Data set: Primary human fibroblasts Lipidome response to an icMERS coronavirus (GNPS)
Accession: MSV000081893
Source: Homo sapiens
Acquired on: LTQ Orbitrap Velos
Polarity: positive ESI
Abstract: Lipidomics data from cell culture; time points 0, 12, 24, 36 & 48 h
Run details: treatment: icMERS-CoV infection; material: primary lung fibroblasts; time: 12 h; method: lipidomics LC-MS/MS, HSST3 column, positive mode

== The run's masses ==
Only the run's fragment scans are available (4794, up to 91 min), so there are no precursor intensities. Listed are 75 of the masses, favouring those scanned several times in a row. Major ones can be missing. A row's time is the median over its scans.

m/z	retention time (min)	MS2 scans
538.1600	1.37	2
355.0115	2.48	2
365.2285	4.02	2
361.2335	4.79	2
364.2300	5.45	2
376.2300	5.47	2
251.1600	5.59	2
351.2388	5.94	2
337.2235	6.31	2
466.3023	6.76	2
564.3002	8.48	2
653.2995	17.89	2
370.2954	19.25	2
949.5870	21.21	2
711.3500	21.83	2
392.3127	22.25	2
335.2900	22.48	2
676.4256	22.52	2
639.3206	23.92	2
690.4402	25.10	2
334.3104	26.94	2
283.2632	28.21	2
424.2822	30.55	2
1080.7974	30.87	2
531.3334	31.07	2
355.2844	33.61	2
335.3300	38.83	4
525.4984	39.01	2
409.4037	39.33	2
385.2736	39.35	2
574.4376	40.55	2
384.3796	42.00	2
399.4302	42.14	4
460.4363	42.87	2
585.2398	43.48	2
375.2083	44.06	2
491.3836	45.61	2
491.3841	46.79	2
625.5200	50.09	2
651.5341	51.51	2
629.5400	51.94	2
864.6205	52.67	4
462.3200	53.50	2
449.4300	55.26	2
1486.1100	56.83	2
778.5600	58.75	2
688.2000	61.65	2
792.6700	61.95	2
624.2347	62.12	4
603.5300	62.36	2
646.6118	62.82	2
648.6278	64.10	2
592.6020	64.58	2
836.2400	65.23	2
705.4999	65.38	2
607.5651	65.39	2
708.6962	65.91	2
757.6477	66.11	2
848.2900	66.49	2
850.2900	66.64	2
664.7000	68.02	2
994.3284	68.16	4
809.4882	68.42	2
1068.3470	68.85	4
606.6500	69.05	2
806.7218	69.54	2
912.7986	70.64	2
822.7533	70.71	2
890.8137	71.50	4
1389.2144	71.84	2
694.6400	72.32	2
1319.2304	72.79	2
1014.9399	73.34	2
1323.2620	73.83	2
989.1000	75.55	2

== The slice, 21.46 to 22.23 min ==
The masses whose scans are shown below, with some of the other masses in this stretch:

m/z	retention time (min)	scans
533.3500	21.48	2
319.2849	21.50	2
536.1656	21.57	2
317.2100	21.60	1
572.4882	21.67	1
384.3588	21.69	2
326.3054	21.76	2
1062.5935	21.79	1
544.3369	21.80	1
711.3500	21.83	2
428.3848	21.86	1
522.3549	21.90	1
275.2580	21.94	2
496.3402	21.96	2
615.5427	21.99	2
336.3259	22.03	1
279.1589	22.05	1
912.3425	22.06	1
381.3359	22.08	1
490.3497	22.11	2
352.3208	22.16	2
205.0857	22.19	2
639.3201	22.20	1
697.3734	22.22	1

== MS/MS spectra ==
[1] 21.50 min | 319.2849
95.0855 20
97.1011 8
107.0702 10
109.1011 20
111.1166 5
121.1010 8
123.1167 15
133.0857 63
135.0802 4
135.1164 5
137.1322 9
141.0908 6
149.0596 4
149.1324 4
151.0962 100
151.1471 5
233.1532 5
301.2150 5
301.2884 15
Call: [M+H]+ of C18H38O4; a weak lead is Triethylene Glycol Monododecyl Ether, CCCCCCCCCCCCOCCOCCOCCO or something close to it. Likely class: Organooxygen compounds.
Assigned peaks:
  95.0855 = C7H11+
  97.1011 = C7H13+
  107.0702 = C4H11O3+
  109.1011 = C8H13+
  111.1166 = C8H15+
  121.1010 = C9H13+
  123.1167 = C9H15+
  135.1164 = C10H15+
  137.1322 = C10H17+
  141.0908 = C8H13O2+
  149.1324 = C11H17+
  151.0962 = C6H15O4+
  151.1471 = C11H19+

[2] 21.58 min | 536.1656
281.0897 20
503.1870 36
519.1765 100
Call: Reads as siloxane background ion. This scan alone may not settle the call.

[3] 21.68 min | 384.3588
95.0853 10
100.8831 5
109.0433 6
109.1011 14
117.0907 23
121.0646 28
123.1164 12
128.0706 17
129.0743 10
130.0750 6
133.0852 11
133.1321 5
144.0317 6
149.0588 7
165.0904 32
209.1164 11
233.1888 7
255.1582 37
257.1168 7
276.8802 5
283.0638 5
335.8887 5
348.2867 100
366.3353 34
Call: Fragments with one fitting formula: 123.1164 C9H15+, 109.1011 C8H13+, 95.0853 C7H11+.

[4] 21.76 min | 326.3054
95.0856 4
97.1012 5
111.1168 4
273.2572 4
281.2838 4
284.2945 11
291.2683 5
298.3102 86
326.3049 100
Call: Composition C20H40NO2+; not identified further.
Assigned peaks:
  95.0856 = C7H11+
  97.1012 = C7H13+
  111.1168 = C8H15+
  273.2572 = C20H33+ loss of 2 H2O + NH3
  281.2838 = C19H37O+ loss of CH3NO
  284.2945 = C18H38NO+ loss of C2H2O
  291.2683 = C20H35O+ loss of H2O + NH3
  298.3102 = C19H40NO+ loss of CO
  326.3049 = C20H40NO2+ precursor

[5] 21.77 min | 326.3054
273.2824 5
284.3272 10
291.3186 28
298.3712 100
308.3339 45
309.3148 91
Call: Composition C20H40NO2+; not identified further. Much of the strong signal is not assigned to this ion.

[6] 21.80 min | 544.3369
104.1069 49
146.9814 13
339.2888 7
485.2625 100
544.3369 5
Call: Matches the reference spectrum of LPC 18:1: C26H52NO7P, ion [M+Na]+. Belongs to lysophosphatidylcholine.
Assigned peaks:
  104.1069 = C5H14NO+
  146.9814 = C2H5NaO4P+
  485.2625 = C23H43NaO7P+ loss of C3H9N
  544.3369 = C26H52NNaO7P+ precursor

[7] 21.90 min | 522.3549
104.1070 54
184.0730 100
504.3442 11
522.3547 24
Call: LPC 18:1, C26H52NO7P, [M+H]+; lysophosphatidylcholine by its class-specific fragments. Double-bond position and branching are not determined.
Assigned peaks:
  104.1070 = C5H14NO+
  184.0730 = C5H15NO4P+
  504.3442 = C26H51NO6P+ loss of H2O
  522.3547 = C26H53NO7P+ precursor

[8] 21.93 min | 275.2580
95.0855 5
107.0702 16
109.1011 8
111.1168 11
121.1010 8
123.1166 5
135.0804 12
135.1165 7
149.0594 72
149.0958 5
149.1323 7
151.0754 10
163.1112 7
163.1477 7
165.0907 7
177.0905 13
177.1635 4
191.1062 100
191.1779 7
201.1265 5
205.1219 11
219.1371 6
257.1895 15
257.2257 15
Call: Fragments with one fitting formula: 107.0702 C4H11O3+.

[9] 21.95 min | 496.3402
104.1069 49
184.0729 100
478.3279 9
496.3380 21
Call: LPC 16:0, C24H50NO7P, [M+H]+; lysophosphatidylcholine by its class-specific fragments.
Assigned peaks:
  104.1069 = C5H14NO+
  184.0729 = C5H15NO4P+
  478.3279 = C24H49NO6P+ loss of H2O
  496.3380 = C24H51NO7P+ precursor

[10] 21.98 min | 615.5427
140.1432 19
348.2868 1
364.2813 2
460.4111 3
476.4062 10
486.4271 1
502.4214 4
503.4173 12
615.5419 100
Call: Candidate ion formulas, none certain: C39H71N2O3+, score 0.28. Fragments with one fitting formula: 140.1432 C9H18N+.

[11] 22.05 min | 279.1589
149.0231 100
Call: C16H22O4, seen as [M+H]+. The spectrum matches Dibutyl phthalate, CCCCOC(=O)c1ccccc1C(=O)OCCCC (MSI level 2). No standard was run, so an isomer is possible. (Benzenoids / Benzene and substituted derivatives).
Assigned peaks:
  149.0231 = C8H5O3+

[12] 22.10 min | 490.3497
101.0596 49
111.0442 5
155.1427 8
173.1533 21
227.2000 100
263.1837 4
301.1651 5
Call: Candidate ion formulas, none certain: C29H48NO5+, score 0.29.

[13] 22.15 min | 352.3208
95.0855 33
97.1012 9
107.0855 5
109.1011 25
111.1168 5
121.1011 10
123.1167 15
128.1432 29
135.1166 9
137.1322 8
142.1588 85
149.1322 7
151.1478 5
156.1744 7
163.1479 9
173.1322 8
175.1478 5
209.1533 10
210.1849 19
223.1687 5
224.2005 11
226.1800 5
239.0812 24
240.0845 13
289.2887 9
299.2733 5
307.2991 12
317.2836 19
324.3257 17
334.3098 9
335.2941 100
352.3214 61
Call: Composition C22H42NO2+; not identified further.
Assigned peaks:
  95.0855 = C7H11+
  97.1012 = C7H13+
  107.0855 = C8H11+
  109.1011 = C8H13+
  111.1168 = C8H15+
  121.1011 = C9H13+
  123.1167 = C9H15+
  128.1432 = C8H18N+
  135.1166 = C10H15+
  137.1322 = C10H17+
  142.1588 = C9H20N+
  149.1322 = C11H17+
  151.1478 = C11H19+
  156.1744 = C10H22N+
  163.1479 = C12H19+
  173.1322 = C13H17+
  175.1478 = C13H19+
  209.1533 = C13H21O2+
  210.1849 = C13H24NO+
  223.1687 = C14H23O2+
  224.2005 = C14H26NO+
  226.1800 = C13H24NO2+
  289.2887 = C21H37+ loss of CH5NO2
  299.2733 = C22H35+ loss of 2 H2O + NH3
  307.2991 = C21H39O+ loss of CH3NO
  317.2836 = C22H37O+ loss of H2O + NH3
  324.3257 = C21H42NO+ loss of CO
  334.3098 = C22H40NO+ loss of H2O
  335.2941 = C22H39O2+ loss of NH3
  352.3214 = C22H42NO2+ precursor

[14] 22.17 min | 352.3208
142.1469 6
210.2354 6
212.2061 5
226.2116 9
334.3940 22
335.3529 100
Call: Composition C22H42NO2+; not identified further. This scan alone may not settle the call. Much of the strong signal is not assigned to this ion.

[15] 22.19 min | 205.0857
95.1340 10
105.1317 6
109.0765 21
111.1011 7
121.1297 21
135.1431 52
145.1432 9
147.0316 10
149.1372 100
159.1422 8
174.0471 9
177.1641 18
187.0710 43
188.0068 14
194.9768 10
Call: Composition C12H13O3+; not identified further. This scan alone may not settle the call. Much of the strong signal is not assigned to this ion.

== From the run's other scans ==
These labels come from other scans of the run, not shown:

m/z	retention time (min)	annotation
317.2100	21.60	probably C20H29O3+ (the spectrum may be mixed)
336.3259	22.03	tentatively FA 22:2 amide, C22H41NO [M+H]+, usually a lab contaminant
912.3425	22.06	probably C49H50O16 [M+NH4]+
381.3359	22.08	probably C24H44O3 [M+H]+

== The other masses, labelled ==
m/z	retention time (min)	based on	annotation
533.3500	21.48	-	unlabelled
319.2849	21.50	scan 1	tentatively Triethylene Glycol Monododecyl Ether or an isomer, C18H38O4 [M+H]+, usually a lab contaminant
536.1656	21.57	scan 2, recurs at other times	probably a siloxane background ion (perhaps background, or a peak's tail)
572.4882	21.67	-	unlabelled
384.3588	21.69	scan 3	unlabelled
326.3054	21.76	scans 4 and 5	C20H40NO2+
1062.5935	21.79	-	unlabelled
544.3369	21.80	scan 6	putatively LPC 18:1, C26H52NO7P [M+Na]+
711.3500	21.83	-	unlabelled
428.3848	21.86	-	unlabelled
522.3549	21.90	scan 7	LPC 18:1, C26H52NO7P [M+H]+
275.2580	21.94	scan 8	unlabelled
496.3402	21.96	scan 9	LPC 16:0, C24H50NO7P [M+H]+
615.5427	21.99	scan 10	unlabelled
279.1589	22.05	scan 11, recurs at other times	putatively Dibutyl phthalate or an isomer, C16H22O4 [M+H]+, usually a lab contaminant (perhaps background, or a peak's tail)
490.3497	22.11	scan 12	unlabelled
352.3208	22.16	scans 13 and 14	C22H42NO2+
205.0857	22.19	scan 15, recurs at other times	probably C12H13O3+ (the spectrum may be mixed) (perhaps background, or a peak's tail)
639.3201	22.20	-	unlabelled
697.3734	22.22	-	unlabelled